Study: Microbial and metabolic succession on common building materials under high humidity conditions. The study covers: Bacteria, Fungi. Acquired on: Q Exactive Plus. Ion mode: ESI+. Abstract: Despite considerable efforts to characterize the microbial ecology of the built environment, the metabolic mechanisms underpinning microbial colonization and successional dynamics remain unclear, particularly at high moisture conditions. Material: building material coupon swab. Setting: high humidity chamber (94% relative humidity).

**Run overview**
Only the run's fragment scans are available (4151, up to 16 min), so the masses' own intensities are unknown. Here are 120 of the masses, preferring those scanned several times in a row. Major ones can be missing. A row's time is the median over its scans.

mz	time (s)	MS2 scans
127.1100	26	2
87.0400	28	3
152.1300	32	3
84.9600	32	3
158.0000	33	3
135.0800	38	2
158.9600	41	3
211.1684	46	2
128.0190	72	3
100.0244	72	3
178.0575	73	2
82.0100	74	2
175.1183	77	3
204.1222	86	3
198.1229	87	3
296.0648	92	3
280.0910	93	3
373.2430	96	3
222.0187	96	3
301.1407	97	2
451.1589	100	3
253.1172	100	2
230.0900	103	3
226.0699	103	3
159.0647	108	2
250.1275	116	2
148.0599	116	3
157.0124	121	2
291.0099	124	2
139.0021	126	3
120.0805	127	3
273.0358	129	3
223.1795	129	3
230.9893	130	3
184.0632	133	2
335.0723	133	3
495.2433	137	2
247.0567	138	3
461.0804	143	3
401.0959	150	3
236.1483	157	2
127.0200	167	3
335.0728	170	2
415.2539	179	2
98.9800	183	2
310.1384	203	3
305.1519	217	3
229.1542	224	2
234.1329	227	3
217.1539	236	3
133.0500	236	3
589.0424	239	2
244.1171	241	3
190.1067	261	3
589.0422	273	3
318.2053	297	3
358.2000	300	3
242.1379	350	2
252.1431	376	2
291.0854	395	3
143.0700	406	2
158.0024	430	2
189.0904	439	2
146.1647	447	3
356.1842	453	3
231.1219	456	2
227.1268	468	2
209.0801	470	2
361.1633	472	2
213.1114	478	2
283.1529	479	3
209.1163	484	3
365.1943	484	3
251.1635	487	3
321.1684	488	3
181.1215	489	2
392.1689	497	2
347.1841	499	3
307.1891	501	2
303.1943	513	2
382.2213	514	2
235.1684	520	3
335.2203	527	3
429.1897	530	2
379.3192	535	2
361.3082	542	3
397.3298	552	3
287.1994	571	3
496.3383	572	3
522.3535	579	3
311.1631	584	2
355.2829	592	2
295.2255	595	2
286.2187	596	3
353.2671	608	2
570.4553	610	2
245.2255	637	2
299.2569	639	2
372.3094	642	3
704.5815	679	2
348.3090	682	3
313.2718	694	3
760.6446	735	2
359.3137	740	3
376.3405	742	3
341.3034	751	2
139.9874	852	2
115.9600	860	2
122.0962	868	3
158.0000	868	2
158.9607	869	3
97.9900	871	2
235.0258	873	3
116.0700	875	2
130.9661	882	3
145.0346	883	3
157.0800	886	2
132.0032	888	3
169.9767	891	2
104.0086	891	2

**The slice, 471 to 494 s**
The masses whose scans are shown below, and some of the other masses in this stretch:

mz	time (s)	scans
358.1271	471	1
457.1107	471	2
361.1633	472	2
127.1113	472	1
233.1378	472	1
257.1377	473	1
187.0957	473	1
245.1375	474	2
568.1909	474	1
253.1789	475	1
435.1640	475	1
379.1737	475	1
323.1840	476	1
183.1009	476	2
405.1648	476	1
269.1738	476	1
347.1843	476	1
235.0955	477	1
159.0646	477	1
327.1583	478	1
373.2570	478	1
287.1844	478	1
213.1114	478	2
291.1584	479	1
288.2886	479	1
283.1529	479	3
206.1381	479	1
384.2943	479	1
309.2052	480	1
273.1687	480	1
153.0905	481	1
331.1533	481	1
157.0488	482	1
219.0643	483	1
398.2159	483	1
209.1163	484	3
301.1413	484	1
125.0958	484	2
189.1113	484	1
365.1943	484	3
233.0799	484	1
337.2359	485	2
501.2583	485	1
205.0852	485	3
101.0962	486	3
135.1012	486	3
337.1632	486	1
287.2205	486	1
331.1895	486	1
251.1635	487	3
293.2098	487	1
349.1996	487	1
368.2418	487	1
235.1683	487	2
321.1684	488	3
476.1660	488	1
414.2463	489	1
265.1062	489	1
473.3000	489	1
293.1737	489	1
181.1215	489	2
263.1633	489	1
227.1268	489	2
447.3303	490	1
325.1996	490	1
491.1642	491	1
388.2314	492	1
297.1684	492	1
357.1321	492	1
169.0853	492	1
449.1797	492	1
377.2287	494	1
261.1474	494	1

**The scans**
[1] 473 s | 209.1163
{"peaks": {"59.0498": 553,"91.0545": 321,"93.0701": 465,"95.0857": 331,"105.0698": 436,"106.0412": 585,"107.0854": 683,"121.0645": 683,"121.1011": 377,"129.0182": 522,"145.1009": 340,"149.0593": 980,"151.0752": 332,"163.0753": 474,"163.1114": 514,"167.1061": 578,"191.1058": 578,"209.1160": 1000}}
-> Composition C12H17O3+; not identified further. (p = 1.00).
Annotated peaks: 59.0498 C3H7O+ loss of C9H10O2; 91.0545 C7H7+ loss of C5H10O3; 93.0701 C7H9+ loss of C5H8O3; 95.0857 C7H11+ loss of C5H6O3; 105.0698 C8H9+ loss of C4H8O3; 106.0412 C7H6O+•; 107.0854 C8H11+ loss of C4H6O3; 121.0645 C8H9O+ loss of C4H8O2; 121.1011 C9H13+ loss of C3H4O3; 145.1009 C11H13+ loss of CH2O2 + H2O; 149.0593 C9H9O2+ loss of C3H8O; 151.0752 C9H11O2+ loss of C3H6O; 163.0753 C10H11O2+ loss of C2H6O; 163.1114 C11H15O+ loss of CH2O2; 167.1061 C10H15O2+ loss of C2H2O; 191.1058 C12H15O2+ loss of H2O; 209.1160 precursor

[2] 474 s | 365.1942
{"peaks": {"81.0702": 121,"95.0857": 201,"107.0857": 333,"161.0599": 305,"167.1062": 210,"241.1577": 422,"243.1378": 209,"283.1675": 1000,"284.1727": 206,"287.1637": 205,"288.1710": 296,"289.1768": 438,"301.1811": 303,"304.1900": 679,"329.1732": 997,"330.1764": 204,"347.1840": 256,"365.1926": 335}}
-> Likely formula C20H28O6 ([M+H]+, ion C20H29O6+). (p = 0.89).
Annotated peaks: 81.0702 C6H9+; 95.0857 C7H11+; 107.0857 C8H11+; 161.0599 C10H9O2+; 167.1062 C10H15O2+ loss of C10H14O4; 241.1577 C17H21O+ loss of C3H8O5; 243.1378 C16H19O2+ loss of C4H10O4; 287.1637 C18H23O3+ loss of C2H6O3; 288.1710 C18H24O3+•; 301.1811 C19H25O3+ loss of CH2O2 + H2O; 329.1732 C20H25O4+ loss of 2 H2O; 347.1840 C20H27O5+ loss of H2O; 365.1926 precursor

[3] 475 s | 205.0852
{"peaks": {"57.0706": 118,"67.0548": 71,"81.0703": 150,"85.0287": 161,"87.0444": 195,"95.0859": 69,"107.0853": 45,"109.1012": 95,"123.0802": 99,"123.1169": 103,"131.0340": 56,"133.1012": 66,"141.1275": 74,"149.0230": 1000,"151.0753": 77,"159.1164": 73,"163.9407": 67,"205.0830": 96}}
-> Composition C12H13O3+; not identified further. (p = 1.00).
Annotated peaks: 57.0706 C4H9+ loss of C8H4O3; 67.0548 C5H7+ loss of C7H6O3; 81.0703 C6H9+ loss of C6H4O3; 85.0287 C4H5O2+ loss of C8H8O; 87.0444 C4H7O2+ loss of C8H6O; 107.0853 C8H11+ loss of C4H2O3; 123.0802 C8H11O+ loss of C4H2O2; 133.1012 C10H13+ loss of C2O3; 149.0230 C8H5O3+ loss of C4H8; 151.0753 C9H11O2+ loss of C3H2O

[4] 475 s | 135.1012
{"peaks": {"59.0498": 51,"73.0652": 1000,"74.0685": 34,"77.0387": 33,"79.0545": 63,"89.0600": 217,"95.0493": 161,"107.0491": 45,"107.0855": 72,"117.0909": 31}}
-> Likely 2-(2-Ethoxyethoxy)ethanol, CCOCCOCCO (C6H14O3, [M+H]+). (p = 0.79). Class: Organooxygen compounds.
Annotated peaks: 59.0498 C3H7O+ loss of C3H8O2; 73.0652 C4H9O+ (piece *CCOCC); 89.0600 C4H9O2+ loss of C2H6O
Chance of each structure for C6H14O3 [M+H]+: 2-(2-Ethoxyethoxy)ethanol, CCOCCOCCO: 79%; other: 21%

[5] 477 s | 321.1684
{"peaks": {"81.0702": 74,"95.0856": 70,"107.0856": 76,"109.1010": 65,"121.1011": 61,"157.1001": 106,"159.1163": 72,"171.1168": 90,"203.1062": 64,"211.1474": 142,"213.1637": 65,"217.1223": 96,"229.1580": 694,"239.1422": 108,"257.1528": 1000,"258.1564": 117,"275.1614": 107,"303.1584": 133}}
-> Likely formula C18H24O5 ([M+H]+, ion C18H25O5+). (p = 0.96).
Annotated peaks: 81.0702 C6H9+; 95.0856 C7H11+; 107.0856 C8H11+; 109.1010 C8H13+; 121.1011 C9H13+; 157.1001 C12H13+ loss of C6H12O5; 159.1163 C12H15+ loss of C6H10O5; 171.1168 C13H15+ loss of C5H10O5; 203.1062 C13H15O2+ loss of C5H10O3; 211.1474 C16H19+ loss of C2H6O5; 213.1637 C16H21+ loss of C2H4O5; 217.1223 C14H17O2+ loss of C4H8O3; 229.1580 C16H21O+ loss of C2H4O4; 239.1422 C17H19O+; 257.1528 C17H21O2+ loss of CH2O2 + H2O; 303.1584 C18H23O4+ loss of H2O

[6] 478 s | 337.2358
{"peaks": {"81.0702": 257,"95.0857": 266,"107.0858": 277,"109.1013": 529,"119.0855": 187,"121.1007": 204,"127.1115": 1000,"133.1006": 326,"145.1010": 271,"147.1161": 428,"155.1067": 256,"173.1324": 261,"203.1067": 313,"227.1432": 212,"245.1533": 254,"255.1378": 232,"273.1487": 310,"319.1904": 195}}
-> Composition C20H33O4+; not identified further. (p = 1.00).
Annotated peaks: 81.0702 C6H9+; 95.0857 C7H11+; 107.0858 C8H11+; 109.1013 C8H13+; 119.0855 C9H11+; 121.1007 C9H13+; 127.1115 C8H15O+; 133.1006 C10H13+; 145.1010 C11H13+ loss of C9H20O4; 147.1161 C11H15+ loss of C9H18O4; 155.1067 C9H15O2+ loss of C11H18O2; 173.1324 C13H17+ loss of C7H16O4

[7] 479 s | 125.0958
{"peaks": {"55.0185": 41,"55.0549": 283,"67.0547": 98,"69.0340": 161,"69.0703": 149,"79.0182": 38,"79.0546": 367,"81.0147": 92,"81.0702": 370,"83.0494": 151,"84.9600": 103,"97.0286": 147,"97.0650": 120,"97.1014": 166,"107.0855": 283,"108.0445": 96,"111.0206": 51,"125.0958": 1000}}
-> Composition C8H13O+; not identified further. (p = 0.99).
Annotated peaks: 55.0185 C3H3O+ loss of C5H10; 55.0549 C4H7+ loss of C4H6O; 67.0547 C5H7+ loss of C3H6O; 69.0340 C4H5O+ loss of C4H8; 69.0703 C5H9+ loss of C3H4O; 79.0546 C6H7+ loss of C2H6O; 81.0702 C6H9+ loss of C2H4O; 83.0494 C5H7O+ loss of C3H6; 97.0650 C6H9O+ loss of C2H4; 97.1014 C7H13+ loss of CO; 107.0855 C8H11+ loss of H2O; 125.0958 precursor

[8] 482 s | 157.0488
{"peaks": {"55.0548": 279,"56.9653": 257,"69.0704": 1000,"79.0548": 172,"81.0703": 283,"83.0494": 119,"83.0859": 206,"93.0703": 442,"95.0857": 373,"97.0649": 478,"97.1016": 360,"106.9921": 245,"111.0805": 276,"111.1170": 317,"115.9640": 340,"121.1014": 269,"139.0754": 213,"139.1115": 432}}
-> Ion formula probably C7H9O4+.

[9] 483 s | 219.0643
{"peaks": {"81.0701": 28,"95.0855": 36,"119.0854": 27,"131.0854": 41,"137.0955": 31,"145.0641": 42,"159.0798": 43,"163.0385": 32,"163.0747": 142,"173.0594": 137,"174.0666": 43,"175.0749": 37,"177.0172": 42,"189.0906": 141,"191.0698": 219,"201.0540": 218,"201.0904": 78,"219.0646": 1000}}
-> Composition C12H11O4+; not identified further. (p = 1.00).
Annotated peaks: 119.0854 C9H11+ loss of C3O4; 131.0854 C10H11+ loss of C2O4; 145.0641 C10H9O+ loss of C2H2O3; 163.0385 C9H7O3+ loss of C3H4O; 163.0747 C10H11O2+ loss of C2O2; 173.0594 C11H9O2+ loss of CH2O2; 174.0666 C11H10O2+•; 175.0749 C11H11O2+ loss of CO2; 177.0172 C9H5O4+ loss of C3H6; 191.0698 C11H11O3+ loss of CO; 201.0540 C12H9O3+ loss of H2O; 219.0646 precursor

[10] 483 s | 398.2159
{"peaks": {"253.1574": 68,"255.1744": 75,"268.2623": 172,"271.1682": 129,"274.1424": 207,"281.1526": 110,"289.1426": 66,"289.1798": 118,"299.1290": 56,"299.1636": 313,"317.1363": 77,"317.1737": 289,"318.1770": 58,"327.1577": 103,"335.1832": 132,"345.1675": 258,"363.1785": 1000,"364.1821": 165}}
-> Likely formula C20H28O7 ([M+NH4]+, ion C20H32NO7+). (p = 0.96).
Annotated peaks: 253.1574 C18H21O+; 255.1744 C18H23O+; 271.1682 C18H23O2+; 281.1526 C19H21O2+; 289.1426 C17H21O4+; 289.1798 C18H25O3+ loss of C2H7NO4; 299.1290 C18H19O4+; 299.1636 C19H23O3+; 317.1737 C19H25O4+; 327.1577 C20H23O4+; 363.1785 C20H27O6+ loss of H2O + NH3

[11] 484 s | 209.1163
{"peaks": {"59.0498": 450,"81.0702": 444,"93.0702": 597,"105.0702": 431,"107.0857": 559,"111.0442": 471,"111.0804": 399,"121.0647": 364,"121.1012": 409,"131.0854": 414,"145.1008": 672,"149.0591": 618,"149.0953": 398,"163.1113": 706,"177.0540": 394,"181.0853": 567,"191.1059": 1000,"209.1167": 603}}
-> Composition C12H17O3+; not identified further. (p = 1.00).
Annotated peaks: 59.0498 C3H7O+ loss of C9H10O2; 81.0702 C6H9+ loss of C6H8O3; 93.0702 C7H9+ loss of C5H8O3; 105.0702 C8H9+ loss of C4H8O3; 107.0857 C8H11+ loss of C4H6O3; 111.0442 C6H7O2+ loss of C6H10O; 111.0804 C7H11O+ loss of C5H6O2; 121.0647 C8H9O+ loss of C4H8O2; 121.1012 C9H13+ loss of C3H4O3; 131.0854 C10H11+ loss of C2H6O3; 145.1008 C11H13+ loss of CH2O2 + H2O; 149.0591 C9H9O2+ loss of C3H8O; 149.0953 C10H13O+ loss of C2H4O2; 163.1113 C11H15O+ loss of CH2O2; 181.0853 C10H13O3+ loss of C2H4; 191.1059 C12H15O2+ loss of H2O; 209.1167 precursor

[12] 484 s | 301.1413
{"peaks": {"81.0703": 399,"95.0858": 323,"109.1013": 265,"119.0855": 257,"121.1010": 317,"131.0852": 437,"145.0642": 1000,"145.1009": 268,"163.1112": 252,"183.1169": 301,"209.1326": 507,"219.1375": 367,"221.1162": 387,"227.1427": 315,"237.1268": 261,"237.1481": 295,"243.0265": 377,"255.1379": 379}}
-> Ion formula probably C18H21O4+. This scan alone may not settle the call. (p = 0.59).
Annotated peaks: 81.0703 C6H9+; 95.0858 C7H11+; 109.1013 C8H13+ loss of C10H8O4; 119.0855 C9H11+ loss of C9H10O4; 121.1010 C9H13+ loss of C9H8O4; 131.0852 C10H11+ loss of C8H10O4; 145.0642 C10H9O+ loss of C8H12O3; 145.1009 C11H13+ loss of C7H8O4; 163.1112 C11H15O+ loss of C7H6O3; 183.1169 C14H15+ loss of C4H6O4; 209.1326 C16H17+ loss of C2H4O4; 219.1375 C14H19O2+ loss of C4H2O2; 221.1162 C13H17O3+ loss of C5H4O; 227.1427 C16H19O+ loss of C2H2O3; 237.1268 C17H17O+ loss of CH2O2 + H2O; 255.1379 C17H19O2+ loss of CH2O2

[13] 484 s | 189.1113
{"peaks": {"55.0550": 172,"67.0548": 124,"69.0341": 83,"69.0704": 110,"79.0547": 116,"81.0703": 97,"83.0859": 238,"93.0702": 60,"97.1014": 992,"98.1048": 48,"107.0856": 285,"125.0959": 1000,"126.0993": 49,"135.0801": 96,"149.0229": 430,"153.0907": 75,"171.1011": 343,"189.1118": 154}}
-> [M+H]+, C9H16O4, O=C(O)CCCCCCCC(=O)O, Azelaic acid [level 2] Lipid shorthand: FA 9:1;O2. Compound class: Lipids and lipid-like molecules / Fatty Acyls.
Annotated peaks: 55.0550 C4H7+ loss of C5H10O4; 67.0548 C5H7+ loss of C4H10O4; 69.0341 C4H5O+ loss of C5H12O3; 69.0704 C5H9+ loss of C4H8O4; 79.0547 C6H7+; 81.0703 C6H9+ loss of C3H8O4; 83.0859 C6H11+ loss of C3H6O4; 93.0702 C7H9+; 97.1014 C7H13+ loss of C2H4O4; 107.0856 C8H11+; 125.0959 C8H13O+ loss of CH2O2 + H2O; 135.0801 C9H11O+ loss of 3 H2O; 153.0907 C9H13O2+ loss of 2 H2O; 171.1011 C9H15O3+ loss of H2O; 189.1118 precursor

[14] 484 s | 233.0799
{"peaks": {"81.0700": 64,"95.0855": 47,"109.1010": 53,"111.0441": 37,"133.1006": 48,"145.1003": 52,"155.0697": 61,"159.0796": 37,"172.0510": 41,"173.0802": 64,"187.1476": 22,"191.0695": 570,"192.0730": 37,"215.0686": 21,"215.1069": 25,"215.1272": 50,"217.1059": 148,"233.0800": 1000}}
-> Likely formula C13H12O4 ([M+H]+, ion C13H13O4+). (p = 0.97).
Annotated peaks: 81.0700 C6H9+ loss of C7H4O4; 111.0441 C6H7O2+ loss of C7H6O2; 133.1006 C10H13+ loss of C3O4; 145.1003 C11H13+ loss of C2O4; 159.0796 C11H11O+ loss of C2H2O3; 191.0695 C11H11O3+ loss of C2H2O; 233.0800 precursor

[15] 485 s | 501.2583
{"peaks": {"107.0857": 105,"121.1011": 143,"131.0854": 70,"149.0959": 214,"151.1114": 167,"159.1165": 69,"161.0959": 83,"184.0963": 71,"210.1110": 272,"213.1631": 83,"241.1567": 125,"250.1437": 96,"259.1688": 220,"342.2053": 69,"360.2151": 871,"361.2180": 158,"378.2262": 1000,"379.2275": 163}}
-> Ion formula probably C27H37N2O7+. (p = 0.63).
Annotated peaks: 107.0857 C8H11+; 121.1011 C9H13+; 131.0854 C10H11+; 149.0959 C10H13O+; 151.1114 C10H15O+; 159.1165 C12H15+; 161.0959 C11H13O+; 184.0963 C9H14NO3+; 213.1631 C16H21+; 250.1437 C14H20NO3+; 259.1688 C17H23O2+; 342.2053 C21H28NO3+ loss of C6H9NO4; 360.2151 C21H30NO4+ loss of C6H7NO3; 378.2262 C21H32NO5+ loss of C6H5NO2

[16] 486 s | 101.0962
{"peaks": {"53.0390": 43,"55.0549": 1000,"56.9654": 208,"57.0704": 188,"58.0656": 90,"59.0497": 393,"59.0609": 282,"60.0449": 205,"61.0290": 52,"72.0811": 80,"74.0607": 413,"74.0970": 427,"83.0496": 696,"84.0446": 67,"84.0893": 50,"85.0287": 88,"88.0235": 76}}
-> Likely formula C6H12O ([M+H]+, ion C6H13O+).

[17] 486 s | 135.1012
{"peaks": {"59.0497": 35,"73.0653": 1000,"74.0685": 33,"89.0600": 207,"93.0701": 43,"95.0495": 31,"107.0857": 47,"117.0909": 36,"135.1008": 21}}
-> Likely 2-(2-Ethoxyethoxy)ethanol, CCOCCOCCO (C6H14O3, [M+H]+). (p = 0.80). Class: Organooxygen compounds.
Annotated peaks: 73.0653 C4H9O+ (piece *CCOCC); 89.0600 C4H9O2+ loss of C2H6O; 135.1008 precursor
Chance of each structure for C6H14O3 [M+H]+: 2-(2-Ethoxyethoxy)ethanol, CCOCCOCCO: 80%; other: 20%

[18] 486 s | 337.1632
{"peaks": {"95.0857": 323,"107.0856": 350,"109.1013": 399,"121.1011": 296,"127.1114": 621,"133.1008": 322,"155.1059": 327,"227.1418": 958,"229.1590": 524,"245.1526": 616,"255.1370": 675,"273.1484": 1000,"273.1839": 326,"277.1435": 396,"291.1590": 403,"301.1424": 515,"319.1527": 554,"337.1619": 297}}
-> Likely formula C18H24O6 ([M+H]+, ion C18H25O6+). (p = 0.93).
Annotated peaks: 95.0857 C7H11+; 107.0856 C8H11+; 109.1013 C8H13+; 121.1011 C9H13+; 127.1114 C8H15O+; 133.1008 C10H13+; 155.1059 C9H15O2+ loss of C9H10O4; 229.1590 C16H21O+ loss of C2H4O5; 245.1526 C16H21O2+ loss of C2H4O4; 255.1370 C17H19O2+; 273.1484 C17H21O3+ loss of CH2O2 + H2O; 277.1435 C16H21O4+ loss of C2H4O2; 291.1590 C17H23O4+ loss of CH2O2; 301.1424 C18H21O4+ loss of 2 H2O; 319.1527 C18H23O5+ loss of H2O; 337.1619 precursor

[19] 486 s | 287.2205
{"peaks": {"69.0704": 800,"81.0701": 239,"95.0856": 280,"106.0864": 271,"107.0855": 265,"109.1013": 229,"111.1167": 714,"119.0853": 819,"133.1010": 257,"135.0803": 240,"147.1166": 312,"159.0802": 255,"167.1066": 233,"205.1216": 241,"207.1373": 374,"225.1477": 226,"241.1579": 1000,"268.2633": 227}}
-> Ion formula probably C16H31O4+. (p = 0.84).
Annotated peaks: 69.0704 C5H9+; 81.0701 C6H9+; 95.0856 C7H11+ loss of C9H20O4; 107.0855 C8H11+; 109.1013 C8H13+ loss of C8H18O4; 111.1167 C8H15+ loss of C8H16O4; 119.0853 C9H11+; 133.1010 C10H13+; 135.0803 C9H11O+; 147.1166 C11H15+; 207.1373 C13H19O2+; 225.1477 C13H21O3+

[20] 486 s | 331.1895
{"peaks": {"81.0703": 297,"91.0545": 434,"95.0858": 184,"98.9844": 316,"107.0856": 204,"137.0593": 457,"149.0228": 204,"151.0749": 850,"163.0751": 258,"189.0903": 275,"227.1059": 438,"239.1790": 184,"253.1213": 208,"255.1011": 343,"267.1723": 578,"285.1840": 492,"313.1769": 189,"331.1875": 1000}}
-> Mass differences fit CH2O2 to 285.1840. Low-mass fragments fit 107.0856 C8H11+, 95.0858 C7H11+, 91.0545 C7H7+, 81.0703 C6H9+.

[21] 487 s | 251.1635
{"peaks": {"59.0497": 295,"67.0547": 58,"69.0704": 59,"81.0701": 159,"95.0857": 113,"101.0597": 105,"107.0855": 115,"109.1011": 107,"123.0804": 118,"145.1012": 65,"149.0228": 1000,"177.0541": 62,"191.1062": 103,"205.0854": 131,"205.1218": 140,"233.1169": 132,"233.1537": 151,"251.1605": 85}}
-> Likely formula C15H22O3 ([M+H]+, ion C15H23O3+). (p = 0.88).
Annotated peaks: 59.0497 C3H7O+ loss of C12H16O2; 67.0547 C5H7+ loss of C10H16O3; 69.0704 C5H9+ loss of C10H14O3; 81.0701 C6H9+ loss of C9H14O3; 95.0857 C7H11+ loss of C8H12O3; 101.0597 C5H9O2+ loss of C10H14O; 107.0855 C8H11+ loss of C7H12O3; 109.1011 C8H13+ loss of C7H10O3; 123.0804 C8H11O+ loss of C7H12O2; 145.1012 C11H13+ loss of C4H10O3; 191.1062 C12H15O2+ loss of C3H8O; 205.1218 C13H17O2+ loss of C2H6O; 233.1537 C15H21O2+ loss of H2O

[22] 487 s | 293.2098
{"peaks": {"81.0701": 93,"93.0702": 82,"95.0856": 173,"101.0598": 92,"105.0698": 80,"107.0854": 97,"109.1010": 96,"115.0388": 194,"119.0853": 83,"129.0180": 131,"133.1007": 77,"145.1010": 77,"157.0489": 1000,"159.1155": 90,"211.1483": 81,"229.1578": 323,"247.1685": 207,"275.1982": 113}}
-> Composition C18H29O3+; not identified further. This ion alone may not settle the call.

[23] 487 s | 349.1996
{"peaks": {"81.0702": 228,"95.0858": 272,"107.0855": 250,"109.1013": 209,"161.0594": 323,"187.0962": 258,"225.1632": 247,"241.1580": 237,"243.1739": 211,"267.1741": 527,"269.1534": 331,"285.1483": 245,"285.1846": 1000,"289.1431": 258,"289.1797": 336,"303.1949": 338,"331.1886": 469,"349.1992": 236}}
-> Likely formula C20H28O5 ([M+H]+, ion C20H29O5+). (p = 0.90).
Annotated peaks: 81.0702 C6H9+; 95.0858 C7H11+; 107.0855 C8H11+; 109.1013 C8H13+; 161.0594 C10H9O2+ loss of C10H20O3; 187.0962 C9H15O4+ loss of C11H14O; 225.1632 C17H21+ loss of C3H8O5; 241.1580 C17H21O+ loss of C3H8O4; 243.1739 C17H23O+ loss of C3H6O4; 267.1741 C19H23O+; 269.1534 C18H21O2+; 285.1483 C18H21O3+; 285.1846 C19H25O2+ loss of CH2O2 + H2O; 289.1431 C17H21O4+ loss of C3H8O; 289.1797 C18H25O3+ loss of C2H4O2; 303.1949 C19H27O3+ loss of CH2O2; 349.1992 precursor

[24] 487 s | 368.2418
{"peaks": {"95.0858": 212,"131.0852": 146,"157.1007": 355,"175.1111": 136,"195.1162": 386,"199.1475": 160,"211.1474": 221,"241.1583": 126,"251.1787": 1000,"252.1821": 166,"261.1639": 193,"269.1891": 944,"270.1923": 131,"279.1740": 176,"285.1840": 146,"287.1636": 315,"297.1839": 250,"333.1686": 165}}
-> Likely formula C20H30O5 ([M+NH4]+, ion C20H34NO5+). (p = 0.97).
Annotated peaks: 95.0858 C7H11+; 131.0852 C10H11+; 157.1007 C12H13+; 175.1111 C12H15O+ loss of C8H19NO4; 195.1162 C15H15+; 199.1475 C15H19+; 241.1583 C17H21O+; 251.1787 C19H23+; 269.1891 C19H25O+; 279.1740 C20H23O+; 285.1840 C19H25O2+; 287.1636 C18H23O3+; 297.1839 C20H25O2+

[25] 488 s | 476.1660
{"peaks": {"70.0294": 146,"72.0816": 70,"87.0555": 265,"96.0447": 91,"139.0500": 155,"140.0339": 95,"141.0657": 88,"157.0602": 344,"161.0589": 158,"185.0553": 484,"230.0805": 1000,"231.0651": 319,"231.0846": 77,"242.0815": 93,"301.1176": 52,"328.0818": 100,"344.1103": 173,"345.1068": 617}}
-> Low-mass fragments fit 157.0602 C6H9N2O3+, 141.0657 C6H9N2O2+, 140.0339 C6H6NO3+, 139.0500 C6H7N2O2+, 96.0447 C5H6NO+, 87.0555 C3H7N2O+, 70.0294 C3H4NO+.

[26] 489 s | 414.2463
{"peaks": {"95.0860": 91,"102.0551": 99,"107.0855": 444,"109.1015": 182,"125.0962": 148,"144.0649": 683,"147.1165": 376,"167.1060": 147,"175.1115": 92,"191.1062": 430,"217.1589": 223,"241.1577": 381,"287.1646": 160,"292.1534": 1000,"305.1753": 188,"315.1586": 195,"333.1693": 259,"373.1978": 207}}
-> Low-mass fragments fit 147.1165 C11H15+, 144.0649 C6H10NO3+, 125.0962 C8H13O+, 109.1015 C8H13+, 107.0855 C8H11+, 102.0551 C4H8NO2+, 95.0860 C7H11+.

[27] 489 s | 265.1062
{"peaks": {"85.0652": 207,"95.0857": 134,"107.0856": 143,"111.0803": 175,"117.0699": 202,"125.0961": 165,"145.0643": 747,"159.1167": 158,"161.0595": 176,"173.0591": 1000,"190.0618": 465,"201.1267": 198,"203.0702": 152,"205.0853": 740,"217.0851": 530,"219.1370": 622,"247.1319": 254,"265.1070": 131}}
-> Composition C14H17O5+; not identified further. (p = 0.99).
Annotated peaks: 85.0652 C5H9O+ loss of C9H8O4; 95.0857 C7H11+ loss of C7H6O5; 107.0856 C8H11+ loss of C6H6O5; 111.0803 C7H11O+ loss of C7H6O4; 117.0699 C9H9+ loss of C5H8O5; 125.0961 C8H13O+ loss of C6H4O4; 145.0643 C10H9O+ loss of C4H8O4; 159.1167 C12H15+ loss of C2H2O5; 161.0595 C10H9O2+ loss of C4H8O3; 173.0591 C11H9O2+ loss of C3H8O3; 190.0618 C11H10O3+•; 203.0702 C12H11O3+ loss of C2H6O2; 205.0853 C12H13O3+ loss of C2H4O2; 217.0851 C13H13O3+ loss of CH4O2; 265.1070 precursor

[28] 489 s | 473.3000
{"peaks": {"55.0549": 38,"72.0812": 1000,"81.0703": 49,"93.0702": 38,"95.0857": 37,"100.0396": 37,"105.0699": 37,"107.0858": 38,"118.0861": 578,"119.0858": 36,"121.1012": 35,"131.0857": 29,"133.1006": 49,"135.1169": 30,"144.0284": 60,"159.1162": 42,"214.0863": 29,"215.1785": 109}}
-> Low-mass fragments fit 118.0861 C5H12NO2+, 72.0812 C4H10N+. Candidate ion formulas, none certain: C27H41N2O5+, score 0.38.

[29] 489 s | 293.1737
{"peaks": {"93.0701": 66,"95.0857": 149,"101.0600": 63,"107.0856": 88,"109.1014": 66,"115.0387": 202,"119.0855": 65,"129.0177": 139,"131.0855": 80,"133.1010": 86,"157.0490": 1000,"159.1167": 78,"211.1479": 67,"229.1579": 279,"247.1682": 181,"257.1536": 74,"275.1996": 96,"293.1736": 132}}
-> Composition C17H25O4+; not identified further. (p = 0.99).
Annotated peaks: 93.0701 C7H9+; 95.0857 C7H11+ loss of C10H14O4; 101.0600 C5H9O2+ loss of C12H16O2; 107.0856 C8H11+ loss of C9H14O4; 109.1014 C8H13+ loss of C9H12O4; 115.0387 C5H7O3+ loss of C12H18O; 119.0855 C9H11+ loss of C8H14O4; 129.0177 C5H5O4+ loss of C12H20; 131.0855 C10H11+ loss of C7H14O4; 133.1010 C10H13+ loss of C7H12O4; 157.0490 C7H9O4+ loss of C10H16; 159.1167 C12H15+ loss of C5H10O4; 211.1479 C16H19+; 229.1579 C16H21O+ loss of CH2O2 + H2O; 247.1682 C16H23O2+ loss of CH2O2; 257.1536 C17H21O2+ loss of 2 H2O; 293.1736 precursor

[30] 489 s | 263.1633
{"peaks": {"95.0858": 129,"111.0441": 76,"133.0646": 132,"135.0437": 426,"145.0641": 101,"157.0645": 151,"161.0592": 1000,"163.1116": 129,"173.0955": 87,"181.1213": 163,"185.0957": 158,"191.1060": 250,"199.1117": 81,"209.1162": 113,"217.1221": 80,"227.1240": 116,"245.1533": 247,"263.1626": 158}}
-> Composition C16H23O3+; not identified further. (p = 1.00).
Annotated peaks: 95.0858 C7H11+ loss of C9H12O3; 111.0441 C6H7O2+ loss of C10H16O; 133.0646 C9H9O+ loss of C7H14O2; 135.0437 C8H7O2+ loss of C8H16O; 145.0641 C10H9O+ loss of C6H14O2; 161.0592 C10H9O2+ loss of C6H14O; 163.1116 C11H15O+ loss of C5H8O2; 173.0955 C12H13O+ loss of C4H10O2; 181.1213 C11H17O2+ loss of C5H6O; 185.0957 C13H13O+; 191.1060 C12H15O2+ loss of C4H8O; 199.1117 C14H15O+; 209.1162 C12H17O3+ loss of C4H6; 217.1221 C14H17O2+ loss of C2H6O; 245.1533 C16H21O2+ loss of H2O; 263.1626 precursor

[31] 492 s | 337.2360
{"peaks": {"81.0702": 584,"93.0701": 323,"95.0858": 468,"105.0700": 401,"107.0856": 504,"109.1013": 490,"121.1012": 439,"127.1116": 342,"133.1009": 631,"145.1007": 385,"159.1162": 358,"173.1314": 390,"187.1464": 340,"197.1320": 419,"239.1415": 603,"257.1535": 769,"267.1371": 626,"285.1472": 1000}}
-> Likely formula C20H32O4 ([M+H]+, ion C20H33O4+). (p = 0.96).
Annotated peaks: 81.0702 C6H9+; 93.0701 C7H9+; 95.0858 C7H11+; 105.0700 C8H9+; 107.0856 C8H11+; 109.1013 C8H13+; 121.1012 C9H13+; 127.1116 C8H15O+; 133.1009 C10H13+; 145.1007 C11H13+ loss of C9H20O4; 159.1162 C12H15+ loss of C8H18O4; 173.1314 C13H17+ loss of C7H16O4; 257.1535 C17H21O2+

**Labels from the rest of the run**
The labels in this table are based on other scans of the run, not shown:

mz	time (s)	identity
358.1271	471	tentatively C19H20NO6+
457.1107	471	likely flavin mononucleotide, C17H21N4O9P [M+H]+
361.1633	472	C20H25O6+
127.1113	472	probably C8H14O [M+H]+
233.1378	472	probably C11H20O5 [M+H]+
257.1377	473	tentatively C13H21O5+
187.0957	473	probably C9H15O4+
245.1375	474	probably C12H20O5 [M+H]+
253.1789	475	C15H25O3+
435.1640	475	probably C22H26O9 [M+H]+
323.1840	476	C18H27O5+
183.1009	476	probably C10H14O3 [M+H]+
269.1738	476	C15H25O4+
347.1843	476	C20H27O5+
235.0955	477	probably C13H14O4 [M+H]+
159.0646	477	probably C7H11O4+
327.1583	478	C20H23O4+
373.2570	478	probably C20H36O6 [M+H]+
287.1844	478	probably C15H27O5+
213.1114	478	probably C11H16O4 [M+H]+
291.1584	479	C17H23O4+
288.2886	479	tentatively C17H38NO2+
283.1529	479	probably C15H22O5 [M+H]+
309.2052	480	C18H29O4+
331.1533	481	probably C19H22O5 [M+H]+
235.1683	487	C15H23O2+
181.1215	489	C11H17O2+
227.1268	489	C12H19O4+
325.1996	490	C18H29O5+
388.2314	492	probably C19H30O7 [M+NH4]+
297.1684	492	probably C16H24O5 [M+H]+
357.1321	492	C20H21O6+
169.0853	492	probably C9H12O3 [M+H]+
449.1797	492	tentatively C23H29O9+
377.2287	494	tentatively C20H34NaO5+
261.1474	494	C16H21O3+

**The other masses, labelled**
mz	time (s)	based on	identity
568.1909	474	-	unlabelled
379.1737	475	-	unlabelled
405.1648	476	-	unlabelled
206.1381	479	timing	probably [M+NH4]+ of the molecule that gives 189.1113 (putatively Azelaic acid)
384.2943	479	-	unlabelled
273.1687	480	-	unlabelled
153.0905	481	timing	probably [M+H-2H2O]+ of the molecule that gives 189.1113 (putatively Azelaic acid)
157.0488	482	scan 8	tentatively C7H9O4+
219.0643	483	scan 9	C12H11O4+
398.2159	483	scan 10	probably C20H28O7 [M+NH4]+
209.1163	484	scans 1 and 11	C12H17O3+
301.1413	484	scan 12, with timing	probably [M+H-2H2O]+ of the molecule that gives 337.1632 (C18H24O6)
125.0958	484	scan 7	C8H13O+
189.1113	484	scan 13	putatively Azelaic acid, C9H16O4 [M+H]+
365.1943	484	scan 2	probably C20H28O6 [M+H]+
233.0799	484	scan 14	probably C13H12O4 [M+H]+
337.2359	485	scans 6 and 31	probably C20H32O4 [M+H]+
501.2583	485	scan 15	tentatively C27H37N2O7+
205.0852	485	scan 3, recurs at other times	C12H13O3+ (perhaps background, or a peak's tail)
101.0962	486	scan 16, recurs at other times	probably C6H12O [M+H]+ (perhaps background, or a peak's tail)
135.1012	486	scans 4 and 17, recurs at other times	likely 2-(2-Ethoxyethoxy)ethanol, C6H14O3 [M+H]+, usually a lab contaminant (perhaps background, or a peak's tail)
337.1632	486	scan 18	probably C18H24O6 [M+H]+
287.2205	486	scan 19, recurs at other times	tentatively C16H31O4+ (perhaps background, or a peak's tail)
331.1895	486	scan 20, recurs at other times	unlabelled (perhaps background, or a peak's tail)
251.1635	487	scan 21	probably C15H22O3 [M+H]+
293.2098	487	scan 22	probably C18H29O3+
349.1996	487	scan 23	probably C20H28O5 [M+H]+
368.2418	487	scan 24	probably C20H30O5 [M+NH4]+
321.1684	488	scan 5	probably C18H24O5 [M+H]+
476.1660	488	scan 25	unlabelled
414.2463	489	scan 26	unlabelled
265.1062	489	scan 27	C14H17O5+
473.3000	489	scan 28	unlabelled
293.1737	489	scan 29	C17H25O4+
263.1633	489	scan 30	C16H23O3+
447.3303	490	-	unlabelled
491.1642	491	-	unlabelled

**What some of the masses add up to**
- At 484 s, 3 masses probably come from one molecule, putatively Azelaic acid (C9H16O4): 189.1113 [M+H]+, 206.1381 [M+NH4]+ and 153.0905 [M+H-2H2O]+.
- At 486 s, 2 masses probably come from one molecule, C18H24O6: 337.1632 [M+H]+ and 301.1413 [M+H-2H2O]+.